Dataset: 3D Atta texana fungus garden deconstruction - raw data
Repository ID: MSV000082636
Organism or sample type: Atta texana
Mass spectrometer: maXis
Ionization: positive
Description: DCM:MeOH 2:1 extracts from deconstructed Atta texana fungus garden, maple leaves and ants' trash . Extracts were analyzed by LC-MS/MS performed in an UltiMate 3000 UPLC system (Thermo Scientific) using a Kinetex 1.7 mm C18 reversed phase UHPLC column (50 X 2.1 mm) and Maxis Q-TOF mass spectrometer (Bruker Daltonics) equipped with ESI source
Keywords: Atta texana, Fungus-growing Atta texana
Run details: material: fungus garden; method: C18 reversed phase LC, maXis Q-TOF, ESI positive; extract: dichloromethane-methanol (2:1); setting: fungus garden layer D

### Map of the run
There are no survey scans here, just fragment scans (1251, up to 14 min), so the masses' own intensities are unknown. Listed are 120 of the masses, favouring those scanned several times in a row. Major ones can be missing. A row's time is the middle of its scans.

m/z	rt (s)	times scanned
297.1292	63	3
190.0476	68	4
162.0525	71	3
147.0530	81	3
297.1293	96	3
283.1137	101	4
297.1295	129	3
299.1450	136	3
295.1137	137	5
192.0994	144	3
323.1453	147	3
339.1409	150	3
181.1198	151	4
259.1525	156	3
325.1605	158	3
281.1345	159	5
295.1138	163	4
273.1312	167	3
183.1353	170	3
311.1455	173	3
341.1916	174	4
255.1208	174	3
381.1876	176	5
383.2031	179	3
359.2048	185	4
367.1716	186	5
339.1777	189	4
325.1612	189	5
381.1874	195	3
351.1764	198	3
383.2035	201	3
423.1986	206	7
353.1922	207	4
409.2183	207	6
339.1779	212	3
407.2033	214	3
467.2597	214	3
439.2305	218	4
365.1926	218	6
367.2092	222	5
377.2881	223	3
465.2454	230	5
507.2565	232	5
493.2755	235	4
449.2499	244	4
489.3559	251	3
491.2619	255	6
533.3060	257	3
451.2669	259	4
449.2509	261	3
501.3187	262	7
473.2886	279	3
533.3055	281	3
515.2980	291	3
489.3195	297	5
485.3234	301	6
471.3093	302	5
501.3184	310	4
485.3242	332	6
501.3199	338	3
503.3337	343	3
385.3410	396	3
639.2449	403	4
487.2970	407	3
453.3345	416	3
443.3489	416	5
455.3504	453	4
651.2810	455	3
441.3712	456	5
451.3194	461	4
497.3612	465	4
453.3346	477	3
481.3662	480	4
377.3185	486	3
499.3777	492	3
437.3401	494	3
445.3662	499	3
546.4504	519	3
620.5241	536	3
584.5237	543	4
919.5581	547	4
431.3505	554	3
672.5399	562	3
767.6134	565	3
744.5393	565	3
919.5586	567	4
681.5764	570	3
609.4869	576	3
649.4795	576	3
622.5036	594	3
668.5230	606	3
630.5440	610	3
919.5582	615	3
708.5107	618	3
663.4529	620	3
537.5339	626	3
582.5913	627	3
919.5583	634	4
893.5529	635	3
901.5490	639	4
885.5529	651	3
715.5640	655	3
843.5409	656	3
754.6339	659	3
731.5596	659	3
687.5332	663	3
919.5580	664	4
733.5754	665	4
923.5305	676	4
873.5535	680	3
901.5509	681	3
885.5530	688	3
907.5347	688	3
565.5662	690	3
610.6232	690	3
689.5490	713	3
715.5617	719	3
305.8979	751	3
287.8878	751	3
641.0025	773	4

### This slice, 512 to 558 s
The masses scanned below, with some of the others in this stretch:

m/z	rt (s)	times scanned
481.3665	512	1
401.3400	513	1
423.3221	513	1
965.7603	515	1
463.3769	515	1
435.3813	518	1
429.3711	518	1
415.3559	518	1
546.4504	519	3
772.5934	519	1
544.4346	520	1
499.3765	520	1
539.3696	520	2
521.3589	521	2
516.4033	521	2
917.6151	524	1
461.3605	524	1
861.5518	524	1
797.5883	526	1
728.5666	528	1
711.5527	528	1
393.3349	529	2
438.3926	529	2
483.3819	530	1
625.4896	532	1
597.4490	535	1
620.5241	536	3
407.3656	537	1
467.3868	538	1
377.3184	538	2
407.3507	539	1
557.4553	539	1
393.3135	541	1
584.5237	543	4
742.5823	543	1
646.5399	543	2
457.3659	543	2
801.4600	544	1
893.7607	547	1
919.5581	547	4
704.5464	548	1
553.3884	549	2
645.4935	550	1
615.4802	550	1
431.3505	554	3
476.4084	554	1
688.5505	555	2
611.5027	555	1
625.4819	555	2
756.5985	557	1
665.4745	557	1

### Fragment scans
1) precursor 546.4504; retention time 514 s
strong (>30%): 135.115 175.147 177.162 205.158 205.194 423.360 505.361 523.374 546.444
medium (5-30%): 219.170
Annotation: Ion formula probably C34H60NO4+. Much of the strong signal is not assigned to this ion.

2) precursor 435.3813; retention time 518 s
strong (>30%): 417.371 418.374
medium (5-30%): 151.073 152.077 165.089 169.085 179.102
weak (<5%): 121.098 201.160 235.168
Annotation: Ion formula probably C28H51O3+.
Peak assignments: 417.371 = C28H49O2+ (H2O lost); 235.168 = C15H23O2+

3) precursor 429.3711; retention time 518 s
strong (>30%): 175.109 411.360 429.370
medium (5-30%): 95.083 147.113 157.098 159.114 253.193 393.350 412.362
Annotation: The ion is C29H49O2+. A better scan would help confirm this.

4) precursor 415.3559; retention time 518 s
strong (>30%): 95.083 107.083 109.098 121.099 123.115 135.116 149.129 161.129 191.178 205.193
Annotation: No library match. No formula scored well.

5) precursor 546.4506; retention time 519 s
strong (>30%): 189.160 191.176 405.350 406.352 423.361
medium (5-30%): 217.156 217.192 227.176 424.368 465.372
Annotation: Likely formula C34H56O4 ([M+NH4]+, ion C34H60NO4+). Much of the strong signal is not assigned to this ion.

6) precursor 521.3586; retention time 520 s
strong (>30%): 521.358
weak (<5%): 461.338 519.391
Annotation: Ion formula probably C32H50NaO4+. A better scan would help confirm this.
Peak assignments: 521.358 = precursor; 461.338 = C30H46NaO2+ (C2H4O2 lost)

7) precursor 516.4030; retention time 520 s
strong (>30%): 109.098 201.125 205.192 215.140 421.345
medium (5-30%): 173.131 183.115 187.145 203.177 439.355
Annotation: Ion formula probably C32H54NO4+. A better scan would help confirm this. Much of the strong signal is not assigned to this ion.

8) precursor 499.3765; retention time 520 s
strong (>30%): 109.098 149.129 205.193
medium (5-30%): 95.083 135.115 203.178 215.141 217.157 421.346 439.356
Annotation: The ion is C32H51O4+. A better scan would help confirm this. Much of the strong signal is not assigned to this ion.

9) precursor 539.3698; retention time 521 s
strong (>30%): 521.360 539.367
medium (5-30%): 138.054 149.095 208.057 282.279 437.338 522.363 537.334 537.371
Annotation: Ion formula probably C32H52NaO5+. A better scan would help confirm this.

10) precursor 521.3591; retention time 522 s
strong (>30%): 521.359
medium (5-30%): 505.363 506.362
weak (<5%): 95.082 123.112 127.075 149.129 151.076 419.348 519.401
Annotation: Ion formula probably C32H50NaO4+.

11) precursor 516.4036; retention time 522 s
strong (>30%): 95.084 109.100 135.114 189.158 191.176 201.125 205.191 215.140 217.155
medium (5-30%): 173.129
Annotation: Ion formula probably C32H54NO4+. A better scan would help confirm this. Much of the strong signal is not assigned to this ion.

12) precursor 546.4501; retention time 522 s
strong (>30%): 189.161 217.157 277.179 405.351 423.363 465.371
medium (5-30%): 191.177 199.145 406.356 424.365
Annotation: Ion formula probably C34H60NO4+. A better scan would help confirm this. Much of the strong signal is not assigned to this ion.

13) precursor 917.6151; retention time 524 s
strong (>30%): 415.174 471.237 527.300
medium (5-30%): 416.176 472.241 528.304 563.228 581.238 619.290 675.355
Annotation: Tentatively CC(C)(C)c1cc(CCC(=O)OCC(CO)(COC(=O)CCc2cc(C(C)(C)C)c(O)c(C(C)(C)C)c2)COC(=O)CCc2cc(C(C)(C)C)c(O)c(C(C)(C)C)c2)cc(C(C)(C)C)c1O (C56H84O10, [M+H]+). A better scan would help confirm this.
Chance of each structure for C56H84O10 [M+H]+: CC(C)(C)c1cc(CCC(=O)OCC(CO)(COC(=O)CCc2cc(C(C)(C)C)c(O)c(C(C)(C)C)c2)COC(=O)CCc2cc(C(C)(C)C)c(O)c(C(C)(C)C)c2)cc(C(C)(C)C)c1O (0.68); other (0.32)
Peak assignments: 675.355 = C40H51O9+; 619.290 = C36H43O9+; 581.238 = C32H37O10+; 563.228 = C32H35O9+; 527.300 = C31H43O7+; 471.237 = C27H35O7+; 415.174 = C23H27O7+

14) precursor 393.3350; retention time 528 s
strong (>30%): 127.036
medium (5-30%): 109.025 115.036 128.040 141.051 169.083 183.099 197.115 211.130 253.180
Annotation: Ion formula probably C25H45O3+. A better scan would help confirm this. Much of the strong signal is not assigned to this ion.

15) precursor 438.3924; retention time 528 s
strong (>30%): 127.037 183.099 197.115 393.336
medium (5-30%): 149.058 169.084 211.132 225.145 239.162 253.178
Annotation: Ion formula probably C27H52NO3+. A better scan would help confirm this. Much of the strong signal is not assigned to this ion.

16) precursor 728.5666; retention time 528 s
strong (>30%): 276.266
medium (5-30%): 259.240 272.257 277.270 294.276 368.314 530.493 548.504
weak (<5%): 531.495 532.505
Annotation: The ion is C41H78NO9+. A better scan would help confirm this.

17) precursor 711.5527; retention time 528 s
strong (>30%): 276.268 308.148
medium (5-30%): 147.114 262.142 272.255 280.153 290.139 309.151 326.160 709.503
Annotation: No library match. No formula scored well.

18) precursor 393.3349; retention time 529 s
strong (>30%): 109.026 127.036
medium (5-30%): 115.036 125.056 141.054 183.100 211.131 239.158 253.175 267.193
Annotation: Ion formula probably C25H45O3+. A better scan would help confirm this. Much of the strong signal is not assigned to this ion.

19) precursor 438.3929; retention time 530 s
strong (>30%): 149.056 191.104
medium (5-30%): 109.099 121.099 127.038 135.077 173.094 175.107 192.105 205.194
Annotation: Ion formula probably C27H52NO3+. A better scan would help confirm this. Much of the strong signal is not assigned to this ion.

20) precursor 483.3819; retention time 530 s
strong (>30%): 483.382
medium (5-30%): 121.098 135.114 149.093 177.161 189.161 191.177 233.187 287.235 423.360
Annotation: The ion is C32H51O3+. A better scan would help confirm this.

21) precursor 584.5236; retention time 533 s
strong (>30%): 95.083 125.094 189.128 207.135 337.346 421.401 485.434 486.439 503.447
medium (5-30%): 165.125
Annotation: Ion formula probably C35H70NO5+.

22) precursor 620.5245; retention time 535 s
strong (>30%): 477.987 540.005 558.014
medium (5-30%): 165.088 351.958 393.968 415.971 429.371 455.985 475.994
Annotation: Ion formula probably C38H70NO5+. Much of the strong signal is not assigned to this ion.

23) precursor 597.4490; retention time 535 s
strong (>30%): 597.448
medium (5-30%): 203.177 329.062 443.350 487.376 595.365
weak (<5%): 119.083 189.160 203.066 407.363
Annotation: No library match. No formula scored well.

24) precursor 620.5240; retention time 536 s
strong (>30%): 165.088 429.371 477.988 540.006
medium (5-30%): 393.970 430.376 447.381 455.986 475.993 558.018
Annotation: Likely formula C38H66O5 ([M+NH4]+, ion C38H70NO5+). Much of the strong signal is not assigned to this ion.

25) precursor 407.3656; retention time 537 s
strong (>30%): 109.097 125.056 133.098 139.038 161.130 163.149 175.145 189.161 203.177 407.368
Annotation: The ion is C30H47+. A better scan would help confirm this. Much of the strong signal is not assigned to this ion.

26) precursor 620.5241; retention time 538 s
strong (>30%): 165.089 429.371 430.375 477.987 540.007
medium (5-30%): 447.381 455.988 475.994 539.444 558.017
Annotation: Likely formula C38H66O5 ([M+NH4]+, ion C38H70NO5+). Much of the strong signal is not assigned to this ion.

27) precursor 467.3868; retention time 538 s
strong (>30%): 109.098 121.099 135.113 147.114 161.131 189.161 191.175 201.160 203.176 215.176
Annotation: Ion formula probably C32H51O2+. A better scan would help confirm this. Much of the strong signal is not assigned to this ion.

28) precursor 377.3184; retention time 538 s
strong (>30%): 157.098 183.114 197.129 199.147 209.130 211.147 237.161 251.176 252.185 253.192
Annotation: Ion formula probably C28H41+. A better scan would help confirm this. Much of the strong signal is not assigned to this ion.

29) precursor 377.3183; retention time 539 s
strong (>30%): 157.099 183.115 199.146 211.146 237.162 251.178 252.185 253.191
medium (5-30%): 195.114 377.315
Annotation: Ion formula probably C28H41+. A better scan would help confirm this. Much of the strong signal is not assigned to this ion.

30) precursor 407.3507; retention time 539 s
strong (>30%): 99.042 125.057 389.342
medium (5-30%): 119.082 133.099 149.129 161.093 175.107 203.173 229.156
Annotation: Ion formula probably C26H47O3+. A better scan would help confirm this. Much of the strong signal is not assigned to this ion.

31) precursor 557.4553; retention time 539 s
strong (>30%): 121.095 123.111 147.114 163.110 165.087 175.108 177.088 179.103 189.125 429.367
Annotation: The ion is C36H61O4+. A better scan would help confirm this. Much of the strong signal is not assigned to this ion.

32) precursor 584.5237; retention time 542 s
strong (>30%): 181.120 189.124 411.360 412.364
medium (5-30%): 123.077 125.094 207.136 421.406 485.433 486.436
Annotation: Ion formula probably C35H70NO5+. A better scan would help confirm this. Much of the strong signal is not assigned to this ion.

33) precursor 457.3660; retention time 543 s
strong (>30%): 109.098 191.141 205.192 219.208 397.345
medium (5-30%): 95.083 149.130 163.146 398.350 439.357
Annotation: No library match. No formula scored well. Precursor loses H2O to 439.357, C2H4O2 to 397.345.

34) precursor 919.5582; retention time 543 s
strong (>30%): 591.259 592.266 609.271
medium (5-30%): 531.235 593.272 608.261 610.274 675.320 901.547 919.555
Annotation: Ion formula probably C55H75N4O8+.
Peak assignments: 919.555 = precursor; 901.547 = C55H73N4O7+ (H2O lost); 675.320 = C40H43N4O6+; 609.271 = C35H37N4O6+; 608.261 = C37H38NO7+; 591.259 = C35H35N4O5+; 531.235 = C32H35O7+

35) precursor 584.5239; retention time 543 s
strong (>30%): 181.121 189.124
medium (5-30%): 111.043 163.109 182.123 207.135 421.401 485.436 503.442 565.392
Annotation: Ion formula probably C35H70NO5+. A better scan would help confirm this.

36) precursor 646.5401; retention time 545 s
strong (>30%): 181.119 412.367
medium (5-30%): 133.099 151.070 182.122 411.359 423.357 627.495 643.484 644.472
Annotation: Ion formula probably C40H72NO5+. A better scan would help confirm this. Much of the strong signal is not assigned to this ion.

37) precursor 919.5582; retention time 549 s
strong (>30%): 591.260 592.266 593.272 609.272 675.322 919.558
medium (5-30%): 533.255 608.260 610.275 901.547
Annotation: Ion formula probably C55H75N4O8+.
Peak assignments: 919.558 = precursor; 901.547 = C55H73N4O7+ (H2O lost); 609.272 = C35H37N4O6+; 608.260 = C35H36N4O6+•; 593.272 = C32H39N3O8+•; 591.260 = C35H35N4O5+

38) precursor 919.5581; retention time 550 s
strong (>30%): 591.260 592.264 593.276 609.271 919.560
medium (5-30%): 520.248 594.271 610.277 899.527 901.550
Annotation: Ion formula probably C55H75N4O8+.
Peak assignments: 919.560 = precursor; 901.550 = C55H73N4O7+ (H2O lost); 610.277 = C37H40NO7+; 609.271 = C35H37N4O6+; 594.271 = C36H38N2O6+•; 593.276 = C35H37N4O5+; 591.260 = C35H35N4O5+; 520.248 = C34H34NO4+

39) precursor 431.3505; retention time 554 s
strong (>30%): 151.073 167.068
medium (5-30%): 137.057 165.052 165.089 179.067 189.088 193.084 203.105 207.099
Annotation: Ion formula probably C28H47O3+. A better scan would help confirm this. Much of the strong signal is not assigned to this ion.

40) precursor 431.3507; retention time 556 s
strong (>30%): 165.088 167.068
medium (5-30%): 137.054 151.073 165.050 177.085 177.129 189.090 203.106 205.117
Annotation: Ion formula probably C28H47O3+. A better scan would help confirm this. Much of the strong signal is not assigned to this ion.

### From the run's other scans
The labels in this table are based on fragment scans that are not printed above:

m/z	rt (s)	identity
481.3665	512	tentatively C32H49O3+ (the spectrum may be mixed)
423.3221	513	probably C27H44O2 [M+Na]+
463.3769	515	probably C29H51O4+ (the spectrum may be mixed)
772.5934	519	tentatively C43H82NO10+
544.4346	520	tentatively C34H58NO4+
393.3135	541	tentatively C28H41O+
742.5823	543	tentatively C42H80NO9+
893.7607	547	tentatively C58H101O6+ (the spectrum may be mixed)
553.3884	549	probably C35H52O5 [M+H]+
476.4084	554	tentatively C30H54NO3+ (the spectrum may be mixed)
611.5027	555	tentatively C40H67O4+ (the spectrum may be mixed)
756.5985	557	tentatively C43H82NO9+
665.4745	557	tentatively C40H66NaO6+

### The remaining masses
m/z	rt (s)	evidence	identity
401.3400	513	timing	probably [M+H]+ of the molecule that gives 423.3221 (C27H44O2)
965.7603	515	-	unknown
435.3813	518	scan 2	tentatively C28H51O3+
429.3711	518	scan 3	probably C29H49O2+
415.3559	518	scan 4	unknown
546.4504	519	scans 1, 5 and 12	probably C34H56O4 [M+NH4]+ (the spectrum may be mixed)
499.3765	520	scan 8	probably C32H51O4+ (the spectrum may be mixed)
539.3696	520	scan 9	tentatively C32H52NaO5+
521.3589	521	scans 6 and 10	tentatively C32H50NaO4+
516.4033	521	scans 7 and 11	tentatively C32H54NO4+ (the spectrum may be mixed)
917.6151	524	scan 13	tentatively CC(C)(C)c1cc(CCC(=O)OCC(CO)(COC(=O)CCc2cc(C(C)(C)C)c(O)c(C(C)(C)C)c2)COC(=O)CCc2cc(C(C)(C)C)c(O)c(C(C)(C)C)c2)cc(C(C)(C)C)c1O, C56H84O10 [M+H]+, usually a lab contaminant
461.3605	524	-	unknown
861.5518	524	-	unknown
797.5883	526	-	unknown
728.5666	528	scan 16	probably C41H78NO9+
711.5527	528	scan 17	unknown
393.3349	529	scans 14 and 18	tentatively C25H45O3+ (the spectrum may be mixed)
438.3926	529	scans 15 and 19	tentatively C27H52NO3+ (the spectrum may be mixed)
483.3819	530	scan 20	probably C32H51O3+
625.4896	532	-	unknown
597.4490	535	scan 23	unknown
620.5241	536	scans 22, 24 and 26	probably C38H66O5 [M+NH4]+ (the spectrum may be mixed)
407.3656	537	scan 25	probably C30H47+ (the spectrum may be mixed)
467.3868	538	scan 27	tentatively C32H51O2+ (the spectrum may be mixed)
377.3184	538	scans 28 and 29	tentatively C28H41+ (the spectrum may be mixed)
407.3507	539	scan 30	tentatively C26H47O3+ (the spectrum may be mixed)
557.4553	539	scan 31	probably C36H61O4+ (the spectrum may be mixed)
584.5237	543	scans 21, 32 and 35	tentatively C35H70NO5+
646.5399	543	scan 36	tentatively C40H72NO5+ (the spectrum may be mixed)
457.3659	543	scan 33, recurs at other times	unknown (perhaps background, or a peak's tail)
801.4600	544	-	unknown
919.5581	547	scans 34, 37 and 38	tentatively C55H75N4O8+
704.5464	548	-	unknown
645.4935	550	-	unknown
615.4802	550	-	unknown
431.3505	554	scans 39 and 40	tentatively C28H47O3+ (the spectrum may be mixed)
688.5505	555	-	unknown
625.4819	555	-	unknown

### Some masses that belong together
- At 513 s, 2 masses probably come from one molecule, C27H44O2: 423.3221 [M+Na]+ and 401.3400 [M+H]+.